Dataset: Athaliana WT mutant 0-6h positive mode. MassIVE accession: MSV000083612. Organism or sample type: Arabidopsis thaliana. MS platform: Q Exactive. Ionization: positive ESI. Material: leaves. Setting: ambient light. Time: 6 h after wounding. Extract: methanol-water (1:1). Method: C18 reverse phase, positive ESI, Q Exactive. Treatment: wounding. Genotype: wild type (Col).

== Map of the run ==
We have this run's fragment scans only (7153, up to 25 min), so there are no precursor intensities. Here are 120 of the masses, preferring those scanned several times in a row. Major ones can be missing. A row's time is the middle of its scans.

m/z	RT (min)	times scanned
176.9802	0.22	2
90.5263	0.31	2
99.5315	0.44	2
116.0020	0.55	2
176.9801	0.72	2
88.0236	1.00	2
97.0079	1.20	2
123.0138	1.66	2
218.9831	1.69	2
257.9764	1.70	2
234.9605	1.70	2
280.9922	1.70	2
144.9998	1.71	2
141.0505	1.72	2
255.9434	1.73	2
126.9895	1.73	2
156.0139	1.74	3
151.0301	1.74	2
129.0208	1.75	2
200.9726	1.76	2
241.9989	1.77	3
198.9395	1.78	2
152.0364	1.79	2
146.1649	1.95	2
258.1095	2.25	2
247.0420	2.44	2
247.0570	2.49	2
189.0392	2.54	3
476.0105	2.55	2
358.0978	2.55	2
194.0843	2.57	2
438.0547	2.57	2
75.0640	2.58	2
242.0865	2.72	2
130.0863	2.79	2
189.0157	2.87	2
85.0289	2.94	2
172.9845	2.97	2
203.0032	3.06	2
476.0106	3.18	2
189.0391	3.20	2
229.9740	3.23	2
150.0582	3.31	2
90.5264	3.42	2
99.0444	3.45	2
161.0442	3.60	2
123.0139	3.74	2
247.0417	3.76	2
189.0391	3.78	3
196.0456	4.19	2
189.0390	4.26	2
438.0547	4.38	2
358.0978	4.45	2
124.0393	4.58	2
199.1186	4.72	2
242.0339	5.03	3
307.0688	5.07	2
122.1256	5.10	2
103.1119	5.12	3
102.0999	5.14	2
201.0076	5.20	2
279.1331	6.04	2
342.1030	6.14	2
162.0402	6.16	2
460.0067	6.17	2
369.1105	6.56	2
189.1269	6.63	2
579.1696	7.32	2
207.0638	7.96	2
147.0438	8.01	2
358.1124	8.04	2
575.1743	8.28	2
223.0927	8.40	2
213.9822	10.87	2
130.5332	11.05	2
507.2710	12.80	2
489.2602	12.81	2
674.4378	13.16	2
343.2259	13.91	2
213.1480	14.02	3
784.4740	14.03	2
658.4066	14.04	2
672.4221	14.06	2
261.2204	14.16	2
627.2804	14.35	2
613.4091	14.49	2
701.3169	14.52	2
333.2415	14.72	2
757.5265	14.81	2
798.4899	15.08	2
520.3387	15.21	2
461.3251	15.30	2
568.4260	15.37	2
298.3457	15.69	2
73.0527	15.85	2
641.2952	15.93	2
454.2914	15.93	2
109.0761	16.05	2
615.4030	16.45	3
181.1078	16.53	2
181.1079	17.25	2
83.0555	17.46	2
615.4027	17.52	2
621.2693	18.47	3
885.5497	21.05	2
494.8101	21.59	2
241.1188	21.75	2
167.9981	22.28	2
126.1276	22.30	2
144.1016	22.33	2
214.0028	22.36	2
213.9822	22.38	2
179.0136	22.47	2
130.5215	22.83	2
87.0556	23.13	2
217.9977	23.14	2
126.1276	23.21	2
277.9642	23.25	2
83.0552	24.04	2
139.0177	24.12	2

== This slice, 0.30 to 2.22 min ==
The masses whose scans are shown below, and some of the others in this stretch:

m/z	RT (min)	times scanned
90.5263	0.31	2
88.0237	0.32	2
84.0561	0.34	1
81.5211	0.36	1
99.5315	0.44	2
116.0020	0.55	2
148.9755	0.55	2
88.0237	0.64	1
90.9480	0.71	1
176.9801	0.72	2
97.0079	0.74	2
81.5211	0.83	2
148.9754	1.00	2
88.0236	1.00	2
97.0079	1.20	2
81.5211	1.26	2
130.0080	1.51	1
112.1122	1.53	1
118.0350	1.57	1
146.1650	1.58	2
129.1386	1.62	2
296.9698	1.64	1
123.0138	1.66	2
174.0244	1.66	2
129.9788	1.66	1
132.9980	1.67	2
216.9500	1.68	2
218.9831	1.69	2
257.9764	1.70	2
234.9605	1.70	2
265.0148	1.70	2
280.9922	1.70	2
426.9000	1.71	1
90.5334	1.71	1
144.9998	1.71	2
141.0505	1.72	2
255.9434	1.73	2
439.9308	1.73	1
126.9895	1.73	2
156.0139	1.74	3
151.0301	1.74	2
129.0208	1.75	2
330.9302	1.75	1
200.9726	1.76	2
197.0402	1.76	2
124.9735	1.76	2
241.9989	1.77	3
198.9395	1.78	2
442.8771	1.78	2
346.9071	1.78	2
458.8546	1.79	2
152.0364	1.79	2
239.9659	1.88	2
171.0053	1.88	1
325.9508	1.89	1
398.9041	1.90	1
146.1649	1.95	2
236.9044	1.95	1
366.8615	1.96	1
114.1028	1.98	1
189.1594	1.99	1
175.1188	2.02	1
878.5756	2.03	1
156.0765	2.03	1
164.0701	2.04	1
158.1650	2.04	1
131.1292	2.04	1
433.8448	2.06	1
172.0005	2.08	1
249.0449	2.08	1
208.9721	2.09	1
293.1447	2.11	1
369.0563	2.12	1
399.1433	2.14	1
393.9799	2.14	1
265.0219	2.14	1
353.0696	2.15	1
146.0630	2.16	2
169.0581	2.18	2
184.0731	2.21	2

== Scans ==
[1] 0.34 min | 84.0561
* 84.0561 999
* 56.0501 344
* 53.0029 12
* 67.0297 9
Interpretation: Likely formula C3H5N3 ([M+H]+, ion C3H6N3+).

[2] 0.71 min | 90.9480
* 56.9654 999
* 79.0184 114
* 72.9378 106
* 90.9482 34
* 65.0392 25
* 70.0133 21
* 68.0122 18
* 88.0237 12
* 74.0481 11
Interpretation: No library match. Formula: undetermined. Losses from the precursor: H2O to 72.9378.

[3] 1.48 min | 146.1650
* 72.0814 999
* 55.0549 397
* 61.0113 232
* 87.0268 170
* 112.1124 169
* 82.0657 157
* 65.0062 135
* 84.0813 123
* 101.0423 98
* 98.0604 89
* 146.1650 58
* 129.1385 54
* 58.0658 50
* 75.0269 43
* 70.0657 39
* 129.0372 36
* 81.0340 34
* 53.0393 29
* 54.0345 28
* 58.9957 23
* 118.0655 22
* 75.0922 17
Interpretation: Likely spermidine, NCCCCNCCCN (C7H19N3, [M+H]+). (p = 0.74). Class: Organonitrogen compounds.
Candidates for C7H19N3 [M+H]+, with the chance of each:
  spermidine, NCCCCNCCCN: 0.74
  other: 0.26
Assigned peaks:
  55.0549 C4H7+
  58.0658 C3H8N+ (loss of C4H12N2)
  72.0814 C4H10N+ (loss of C3H10N2)
  129.1385 C7H17N2+ (loss of NH3)
  146.1650 C7H20N3+ (precursor)

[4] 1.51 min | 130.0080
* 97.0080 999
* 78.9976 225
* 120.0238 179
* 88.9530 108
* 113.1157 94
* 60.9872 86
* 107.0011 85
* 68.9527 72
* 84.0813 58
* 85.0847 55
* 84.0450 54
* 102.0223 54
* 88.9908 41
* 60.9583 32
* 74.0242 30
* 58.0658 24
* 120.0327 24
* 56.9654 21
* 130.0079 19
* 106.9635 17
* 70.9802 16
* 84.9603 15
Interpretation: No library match. Formula: undetermined.

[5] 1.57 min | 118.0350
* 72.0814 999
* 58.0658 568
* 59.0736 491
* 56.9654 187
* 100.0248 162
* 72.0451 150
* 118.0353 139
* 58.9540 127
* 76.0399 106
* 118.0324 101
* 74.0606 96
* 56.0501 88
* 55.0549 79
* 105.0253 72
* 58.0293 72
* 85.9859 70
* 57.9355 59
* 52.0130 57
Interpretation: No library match. Formula: undetermined. Losses from the precursor: H2O to 100.0248.

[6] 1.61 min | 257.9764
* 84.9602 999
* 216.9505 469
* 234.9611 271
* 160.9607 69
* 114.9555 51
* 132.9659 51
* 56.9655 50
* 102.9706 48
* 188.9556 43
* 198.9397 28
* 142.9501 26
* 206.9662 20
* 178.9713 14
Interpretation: Likely inorganic or metal-containing ion. (p = 0.80)

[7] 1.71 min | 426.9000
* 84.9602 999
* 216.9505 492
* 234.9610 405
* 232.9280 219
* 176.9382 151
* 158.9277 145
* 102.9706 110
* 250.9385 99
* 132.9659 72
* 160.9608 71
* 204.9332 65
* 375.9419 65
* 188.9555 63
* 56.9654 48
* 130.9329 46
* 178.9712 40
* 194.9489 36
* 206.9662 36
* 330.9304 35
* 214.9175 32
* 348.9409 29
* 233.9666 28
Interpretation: Likely inorganic or metal-containing ion. (p = 0.80)

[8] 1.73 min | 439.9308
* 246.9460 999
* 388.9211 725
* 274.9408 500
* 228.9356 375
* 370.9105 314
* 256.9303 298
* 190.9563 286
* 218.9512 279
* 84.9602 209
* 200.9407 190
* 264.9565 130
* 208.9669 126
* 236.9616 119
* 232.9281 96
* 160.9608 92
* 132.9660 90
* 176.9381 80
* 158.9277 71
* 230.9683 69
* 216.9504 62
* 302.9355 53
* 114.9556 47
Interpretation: Likely inorganic or metal-containing ion. (p = 0.80)

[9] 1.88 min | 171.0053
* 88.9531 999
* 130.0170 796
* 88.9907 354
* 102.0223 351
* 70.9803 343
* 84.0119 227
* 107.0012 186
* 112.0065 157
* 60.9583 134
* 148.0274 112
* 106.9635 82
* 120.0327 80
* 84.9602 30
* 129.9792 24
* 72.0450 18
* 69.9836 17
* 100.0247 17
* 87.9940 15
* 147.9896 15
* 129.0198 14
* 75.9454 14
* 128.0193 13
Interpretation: Reads as calcium adduct ion (CaC2H8N2O3Na+). (p = 0.55)

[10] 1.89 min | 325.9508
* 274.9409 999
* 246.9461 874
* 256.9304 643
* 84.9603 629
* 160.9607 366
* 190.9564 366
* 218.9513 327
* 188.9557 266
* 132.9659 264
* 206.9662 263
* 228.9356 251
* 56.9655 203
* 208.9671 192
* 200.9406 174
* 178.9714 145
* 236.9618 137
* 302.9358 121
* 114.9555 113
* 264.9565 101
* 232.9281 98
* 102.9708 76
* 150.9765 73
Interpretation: Likely inorganic or metal-containing ion. (p = 0.80)

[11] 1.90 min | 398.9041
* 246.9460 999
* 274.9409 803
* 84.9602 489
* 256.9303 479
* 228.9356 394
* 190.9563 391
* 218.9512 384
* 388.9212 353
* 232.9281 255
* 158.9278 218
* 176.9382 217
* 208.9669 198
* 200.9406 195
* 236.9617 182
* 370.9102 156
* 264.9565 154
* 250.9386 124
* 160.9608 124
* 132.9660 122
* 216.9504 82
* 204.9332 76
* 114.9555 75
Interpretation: Likely inorganic or metal-containing ion. (p = 0.80)

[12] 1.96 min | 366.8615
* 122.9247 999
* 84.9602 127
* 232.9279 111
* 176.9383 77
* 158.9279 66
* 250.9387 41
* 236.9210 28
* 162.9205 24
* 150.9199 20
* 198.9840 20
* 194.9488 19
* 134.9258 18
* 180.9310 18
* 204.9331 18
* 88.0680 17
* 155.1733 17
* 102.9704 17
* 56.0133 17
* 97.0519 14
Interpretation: Likely inorganic or metal-containing ion. (p = 0.80)

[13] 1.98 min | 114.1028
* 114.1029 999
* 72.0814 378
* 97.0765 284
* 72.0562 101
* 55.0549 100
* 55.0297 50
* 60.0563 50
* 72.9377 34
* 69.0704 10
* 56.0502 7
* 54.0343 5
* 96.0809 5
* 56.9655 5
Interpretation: Ion formula C5H12N3+; adduct and structure open. (p = 1.00).
Assigned peaks:
  55.0297 C2H3N2+ (loss of C3H9N)
  55.0549 C4H7+ (loss of CH5N3)
  72.0814 C4H10N+ (loss of CH2N2)
  97.0765 C5H9N2+ (loss of NH3)
  114.1029 C5H12N3+ (precursor)

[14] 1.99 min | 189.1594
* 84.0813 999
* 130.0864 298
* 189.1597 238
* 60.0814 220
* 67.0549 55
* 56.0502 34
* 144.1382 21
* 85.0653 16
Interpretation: [M+H]+, C9H20N2O2, C[N+](C)(C)CCCCC(N)C(=O)[O-], Nepsilon,nepsilon,nepsilon-trimethyllysine [level 2]. Compound class: Organic acids and derivatives / Carboxylic acids and derivatives.
Assigned peaks:
  56.0502 C3H6N+
  60.0814 C3H10N+ protonated trimethylamine
  67.0549 C5H7+
  84.0813 C5H10N+
  85.0653 C5H9O+
  130.0864 C6H12NO2+ (loss of C3H9N)
  144.1382 C8H18NO+ (loss of CH3NO)
  189.1597 C9H21N2O2+ (precursor)

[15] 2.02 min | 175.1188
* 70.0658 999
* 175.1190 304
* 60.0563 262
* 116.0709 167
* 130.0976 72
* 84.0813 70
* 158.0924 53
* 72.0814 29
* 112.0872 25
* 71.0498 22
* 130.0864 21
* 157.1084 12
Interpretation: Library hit: Arginine; C6H14N4O2; [M+H]+; N=C(N)NCCCC(N)C(=O)O. Class: Organic acids and derivatives > Carboxylic acids and derivatives.
Assigned peaks:
  70.0658 C4H8N+
  71.0498 C4H7O+
  72.0814 C4H10N+
  112.0872 C5H10N3+ (loss of CH5NO2)
  116.0709 C5H10NO2+ (loss of CH5N3)
  130.0976 C5H12N3O+ (loss of CH3NO)
  158.0924 C6H12N3O2+ (loss of NH3)
  175.1190 C6H15N4O2+ (precursor)

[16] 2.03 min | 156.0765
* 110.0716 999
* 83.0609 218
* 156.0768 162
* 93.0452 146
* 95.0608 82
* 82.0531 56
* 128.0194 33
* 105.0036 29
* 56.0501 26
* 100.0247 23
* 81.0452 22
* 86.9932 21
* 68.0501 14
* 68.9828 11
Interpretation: [M+H]+ of histidine (C6H9N3O2); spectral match. NC(Cc1cnc[nH]1)C(=O)O. Compound class: Organic acids and derivatives > Carboxylic acids and derivatives.
Assigned peaks:
  56.0501 C3H6N+
  68.0501 C4H6N+ (loss of C2H4N2O2)
  81.0452 C4H5N2+ (loss of C2H5NO2)
  83.0609 C4H7N2+ (loss of C2H3NO2)
  93.0452 C5H5N2+ (loss of CH5NO2)
  95.0608 C5H7N2+ (loss of CH3NO2)
  110.0716 C5H8N3+ histidine immonium
  156.0768 C6H10N3O2+ (precursor)

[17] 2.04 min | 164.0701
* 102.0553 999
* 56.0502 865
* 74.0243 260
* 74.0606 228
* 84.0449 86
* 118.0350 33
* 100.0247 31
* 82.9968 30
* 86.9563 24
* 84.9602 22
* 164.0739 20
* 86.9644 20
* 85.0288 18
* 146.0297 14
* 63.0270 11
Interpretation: Ion C9H10NO2+; neutral C9H9NO2, RDBE 6; structure open.
Assigned peaks:
  56.0502 C3H6N+
  74.0243 C2H4NO2+ (loss of C7H6)
  84.0449 C4H6NO+ (loss of C5H4O)

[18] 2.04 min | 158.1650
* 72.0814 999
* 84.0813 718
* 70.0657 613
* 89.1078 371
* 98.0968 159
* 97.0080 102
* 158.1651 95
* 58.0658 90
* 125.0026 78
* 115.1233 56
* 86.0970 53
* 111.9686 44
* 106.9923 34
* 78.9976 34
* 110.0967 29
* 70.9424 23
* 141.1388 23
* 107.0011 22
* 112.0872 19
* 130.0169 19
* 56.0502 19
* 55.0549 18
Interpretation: Likely formula C8H19N3 ([M+H]+, ion C8H20N3+). (p = 0.94). Class: Organonitrogen compounds.
Candidates for C8H19N3 [M+H]+, with the chance of each:
  NCC=CCNCCCCN (in silico): 0.15
  CNCCCNCC=CCN (in silico): 0.03
  other: 0.82
Assigned peaks:
  58.0658 C3H8N+
  70.0657 C4H8N+ (loss of C4H12N2)
  72.0814 C4H10N+ (loss of C4H10N2)
  84.0813 C5H10N+ (loss of C3H10N2)
  86.0970 C5H12N+ (loss of C3H8N2)
  89.1078 C4H13N2+ (loss of C4H7N)
  98.0968 C6H12N+ (loss of C2H8N2)
  115.1233 C6H15N2+ (loss of C2H5N)
  158.1651 C8H20N3+ (precursor)

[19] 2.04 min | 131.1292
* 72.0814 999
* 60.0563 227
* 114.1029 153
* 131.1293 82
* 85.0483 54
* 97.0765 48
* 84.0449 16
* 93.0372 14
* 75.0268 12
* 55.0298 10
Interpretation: Likely Agmatine, N=C(N)NCCCCN (C5H14N4, [M+H]+). (p = 0.72). Class: Organonitrogen compounds.
Candidates for C5H14N4 [M+H]+, with the chance of each:
  Agmatine, N=C(N)NCCCCN: 0.72
  other: 0.28
Assigned peaks:
  72.0814 C4H10N+ (loss of CH5N3)
  114.1029 C5H12N3+ (loss of NH3)
  131.1293 C5H15N4+ (precursor)

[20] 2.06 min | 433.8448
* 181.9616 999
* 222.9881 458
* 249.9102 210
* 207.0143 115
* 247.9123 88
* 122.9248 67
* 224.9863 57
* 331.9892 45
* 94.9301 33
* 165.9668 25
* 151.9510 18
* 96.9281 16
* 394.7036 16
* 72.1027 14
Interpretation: Likely inorganic or metal-containing ion. (p = 0.80)

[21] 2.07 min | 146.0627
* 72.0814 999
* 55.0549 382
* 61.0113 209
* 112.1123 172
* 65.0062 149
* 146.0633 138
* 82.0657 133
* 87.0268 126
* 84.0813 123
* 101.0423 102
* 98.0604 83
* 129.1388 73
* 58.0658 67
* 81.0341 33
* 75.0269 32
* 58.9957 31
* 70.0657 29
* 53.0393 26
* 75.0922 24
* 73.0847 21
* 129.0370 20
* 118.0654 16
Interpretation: Tentatively 5-methylsulfinylpentyl nitrile, C[S+]([O-])CCCCC#N (C6H11NOS, [M+H]+). (p = 0.52). Class: Sulfoxides.
Candidates for C6H11NOS [M+H]+, with the chance of each:
  5-methylsulfinylpentyl nitrile, C[S+]([O-])CCCCC#N: 0.52
  other: 0.48
Assigned peaks:
  55.0549 C4H7+ (loss of C2H5NOS)
  58.0658 C3H8N+ (loss of C3H4OS)
  61.0113 C2H5S+ (loss of C4H7NO)
  65.0062 CH5OS+ (loss of C5H7N)
  72.0814 C4H10N+ (loss of C2H2OS)
  82.0657 C5H8N+ (loss of CH4OS)
  84.0813 C5H10N+ (loss of CH2OS)
  87.0268 C4H7S+ (loss of C2H5NO)
  98.0604 C5H8NO+ (loss of CH4S)
  101.0423 C5H9S+ (loss of CH3NO)
  146.0633 C6H12NOS+ (precursor)

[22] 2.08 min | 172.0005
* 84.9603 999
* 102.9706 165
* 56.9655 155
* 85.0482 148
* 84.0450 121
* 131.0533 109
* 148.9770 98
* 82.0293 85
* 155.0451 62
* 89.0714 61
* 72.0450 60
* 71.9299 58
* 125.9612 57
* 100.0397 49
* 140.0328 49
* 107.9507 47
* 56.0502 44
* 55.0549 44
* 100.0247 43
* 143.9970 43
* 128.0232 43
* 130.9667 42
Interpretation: Ion formula probably C4H7KNO4+. This ion alone may not settle the call. Much of the strong signal is not assigned to this ion.

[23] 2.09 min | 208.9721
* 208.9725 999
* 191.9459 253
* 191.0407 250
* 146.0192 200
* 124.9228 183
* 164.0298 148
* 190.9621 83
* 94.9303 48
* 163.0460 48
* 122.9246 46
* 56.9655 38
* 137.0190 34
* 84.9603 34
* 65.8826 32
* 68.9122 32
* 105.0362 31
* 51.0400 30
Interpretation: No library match. Formula: undetermined. Losses from the precursor: NH3 to 191.9459, H2O to 190.9621.

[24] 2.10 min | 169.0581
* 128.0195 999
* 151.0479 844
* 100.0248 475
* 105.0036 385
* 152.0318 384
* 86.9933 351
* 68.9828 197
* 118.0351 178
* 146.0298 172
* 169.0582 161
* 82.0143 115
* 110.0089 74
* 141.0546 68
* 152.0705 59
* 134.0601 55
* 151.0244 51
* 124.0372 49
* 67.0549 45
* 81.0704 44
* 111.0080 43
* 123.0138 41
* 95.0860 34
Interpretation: Tentatively Glutamine, NC(=O)CCC(N)C(=O)O or a related isomer (C5H10N2O3, [M+Na]+). (p = 0.60).
Candidates for C5H10N2O3 [M+Na]+, with the chance of each:
  Glutamine, NC(=O)CCC(N)C(=O)O: 0.29
  Isoglutamine, NC(=O)C(N)CCC(=O)O: 0.04
  other: 0.67
Assigned peaks:
  67.0549 C5H7+
  124.0372 C4H7NNaO2+ (loss of CH3NO)
  151.0479 C5H8N2NaO2+ (loss of H2O)
  152.0318 C5H7NNaO3+ (loss of NH3)
  169.0582 C5H10N2NaO3+ (precursor)

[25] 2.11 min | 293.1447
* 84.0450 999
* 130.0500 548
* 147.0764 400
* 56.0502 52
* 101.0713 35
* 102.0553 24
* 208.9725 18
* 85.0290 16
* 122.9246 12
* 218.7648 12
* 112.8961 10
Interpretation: Elutes with scan 24, and together they fit one molecule, C5H10N2O3, as [M+Na]+ there and [2M+H]+ here. The ion is then C10H21N4O6+.
Assigned peaks:
  56.0502 C3H6N+
  84.0450 C4H6NO+
  130.0500 C5H8NO3+
  147.0764 C5H11N2O3+

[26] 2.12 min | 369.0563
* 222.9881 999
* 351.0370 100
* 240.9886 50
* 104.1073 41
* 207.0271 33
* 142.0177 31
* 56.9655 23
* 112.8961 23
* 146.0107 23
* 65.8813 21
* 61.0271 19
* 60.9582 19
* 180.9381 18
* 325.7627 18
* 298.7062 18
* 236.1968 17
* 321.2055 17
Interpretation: Likely inorganic or metal-containing ion. A better scan would help confirm this. (p = 0.78)

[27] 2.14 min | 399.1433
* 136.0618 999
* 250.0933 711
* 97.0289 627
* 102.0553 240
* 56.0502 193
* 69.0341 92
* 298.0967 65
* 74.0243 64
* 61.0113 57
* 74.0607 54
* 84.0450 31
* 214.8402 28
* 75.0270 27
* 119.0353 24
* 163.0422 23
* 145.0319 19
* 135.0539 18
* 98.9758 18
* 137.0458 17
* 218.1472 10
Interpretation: C15H22N6O5S, seen as [M+H]+. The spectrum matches S-adenosyl-L-methionine, C[S+](CCC(N)C(=O)[O-])CC1OC(n2cnc3c(N)ncnc32)C(O)C1O (MSI level 2). No standard was run, so an isomer is possible. Belongs to Nucleosides, nucleotides, and analogues > 5-deoxyribonucleosides.
Assigned peaks:
  56.0502 C3H6N+
  61.0113 C2H5S+
  69.0341 C4H5O+
  74.0243 C2H4NO2+
  74.0607 C3H8NO+
  84.0450 C4H6NO+
  97.0289 C5H5O2+
  102.0553 C4H8NO2+
  145.0319 C6H9O2S+
  250.0933 C10H12N5O3+
  298.0967 C11H16N5O3S+

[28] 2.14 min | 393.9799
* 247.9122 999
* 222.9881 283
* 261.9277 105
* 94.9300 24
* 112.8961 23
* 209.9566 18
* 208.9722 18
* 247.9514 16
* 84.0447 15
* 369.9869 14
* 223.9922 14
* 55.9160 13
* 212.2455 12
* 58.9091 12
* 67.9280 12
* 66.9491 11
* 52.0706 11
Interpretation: Likely inorganic or metal-containing ion. (p = 0.80)

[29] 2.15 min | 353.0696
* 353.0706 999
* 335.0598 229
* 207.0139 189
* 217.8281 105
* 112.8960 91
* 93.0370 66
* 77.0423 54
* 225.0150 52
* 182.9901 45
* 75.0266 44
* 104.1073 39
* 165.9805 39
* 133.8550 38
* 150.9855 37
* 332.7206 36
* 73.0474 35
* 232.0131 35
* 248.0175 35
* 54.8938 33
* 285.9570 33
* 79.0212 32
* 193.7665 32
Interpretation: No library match. Formula: undetermined. Losses from the precursor: H2O to 335.0598, C6H10O4 to 207.0139. Fragments with one fitting formula: 104.1073 C5H14NO+. Commonly read as 104.1073 (choline), though other structures fit.

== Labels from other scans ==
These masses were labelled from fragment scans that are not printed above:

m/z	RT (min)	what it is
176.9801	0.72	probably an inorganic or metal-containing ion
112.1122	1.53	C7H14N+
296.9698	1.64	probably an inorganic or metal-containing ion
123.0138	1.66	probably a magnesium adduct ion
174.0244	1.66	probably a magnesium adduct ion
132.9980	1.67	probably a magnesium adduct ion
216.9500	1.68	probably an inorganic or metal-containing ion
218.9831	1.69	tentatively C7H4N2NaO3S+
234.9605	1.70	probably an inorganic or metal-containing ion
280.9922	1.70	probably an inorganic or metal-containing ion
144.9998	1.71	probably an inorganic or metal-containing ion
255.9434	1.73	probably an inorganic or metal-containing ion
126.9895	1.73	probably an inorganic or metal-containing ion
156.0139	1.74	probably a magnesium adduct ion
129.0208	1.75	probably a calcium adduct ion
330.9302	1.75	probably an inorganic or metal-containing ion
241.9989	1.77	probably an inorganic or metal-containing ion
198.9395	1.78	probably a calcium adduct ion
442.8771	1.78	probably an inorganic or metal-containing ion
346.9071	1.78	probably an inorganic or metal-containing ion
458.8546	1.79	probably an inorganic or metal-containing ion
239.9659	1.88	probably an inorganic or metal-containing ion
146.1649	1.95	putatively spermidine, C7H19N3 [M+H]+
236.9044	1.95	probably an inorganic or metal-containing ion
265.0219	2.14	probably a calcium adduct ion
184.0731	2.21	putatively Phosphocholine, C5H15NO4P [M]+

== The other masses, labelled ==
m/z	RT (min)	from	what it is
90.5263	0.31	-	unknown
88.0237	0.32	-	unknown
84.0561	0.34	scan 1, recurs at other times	probably C3H5N3 [M+H]+ (perhaps background, or a peak's tail)
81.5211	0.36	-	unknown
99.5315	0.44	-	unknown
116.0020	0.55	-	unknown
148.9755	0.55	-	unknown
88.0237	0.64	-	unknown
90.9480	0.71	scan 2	unknown
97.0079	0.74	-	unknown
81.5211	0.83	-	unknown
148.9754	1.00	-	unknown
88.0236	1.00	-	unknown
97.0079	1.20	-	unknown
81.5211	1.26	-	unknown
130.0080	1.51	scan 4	unknown
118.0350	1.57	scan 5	unknown
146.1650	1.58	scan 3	likely spermidine, C7H19N3 [M+H]+
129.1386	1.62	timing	probably [M+H-NH3]+ of the molecule that gives 146.1650 (likely spermidine)
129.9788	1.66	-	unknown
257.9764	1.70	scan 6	probably an inorganic or metal-containing ion
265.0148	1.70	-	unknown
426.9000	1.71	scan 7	probably an inorganic or metal-containing ion
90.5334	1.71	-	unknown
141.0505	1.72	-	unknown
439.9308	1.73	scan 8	probably an inorganic or metal-containing ion
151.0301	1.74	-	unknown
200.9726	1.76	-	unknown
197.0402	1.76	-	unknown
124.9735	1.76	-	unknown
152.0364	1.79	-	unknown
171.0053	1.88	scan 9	probably a calcium adduct ion
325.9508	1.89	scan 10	probably an inorganic or metal-containing ion
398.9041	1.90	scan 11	probably an inorganic or metal-containing ion
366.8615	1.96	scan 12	probably an inorganic or metal-containing ion
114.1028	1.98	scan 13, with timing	probably [M+H-NH3]+ of the molecule that gives 131.1292 (likely Agmatine)
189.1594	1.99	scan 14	putatively Nepsilon,nepsilon,nepsilon-trimethyllysine, C9H20N2O2 [M+H]+
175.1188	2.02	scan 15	putatively Arginine, C6H14N4O2 [M+H]+
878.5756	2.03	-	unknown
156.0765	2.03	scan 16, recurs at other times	putatively histidine, C6H9N3O2 [M+H]+ (perhaps background, or a peak's tail)
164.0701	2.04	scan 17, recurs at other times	C9H10NO2+ (perhaps background, or a peak's tail)
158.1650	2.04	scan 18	probably C8H19N3 [M+H]+
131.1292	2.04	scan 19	likely Agmatine, C5H14N4 [M+H]+
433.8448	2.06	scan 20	probably an inorganic or metal-containing ion
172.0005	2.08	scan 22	tentatively C4H7KNO4+ (the spectrum may be mixed)
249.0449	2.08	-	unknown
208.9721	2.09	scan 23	unknown
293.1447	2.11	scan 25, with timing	probably [2M+H]+ of the molecule that gives 169.0581 (tentatively Glutamine or an isomer)
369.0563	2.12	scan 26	probably an inorganic or metal-containing ion
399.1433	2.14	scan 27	putatively S-adenosyl-L-methionine, C15H22N6O5S [M+H]+
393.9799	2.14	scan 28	probably an inorganic or metal-containing ion
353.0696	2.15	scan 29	unknown
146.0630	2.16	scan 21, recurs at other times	tentatively 5-methylsulfinylpentyl nitrile, C6H11NOS [M+H]+ (perhaps background, or a peak's tail)
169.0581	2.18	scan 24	tentatively Glutamine or an isomer, C5H10N2O3 [M+Na]+

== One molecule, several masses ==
- At 1.58 min, 2 masses probably come from one molecule, likely spermidine (C7H19N3): 146.1650 [M+H]+ and 129.1386 [M+H-NH3]+.
- At 2.04 min, 2 masses probably come from one molecule, likely Agmatine (C5H14N4): 131.1292 [M+H]+ and 114.1028 [M+H-NH3]+.
- At 2.18 min, 2 masses probably come from one molecule, tentatively Glutamine or an isomer (C5H10N2O3): 169.0581 [M+Na]+ and 293.1447 [2M+H]+.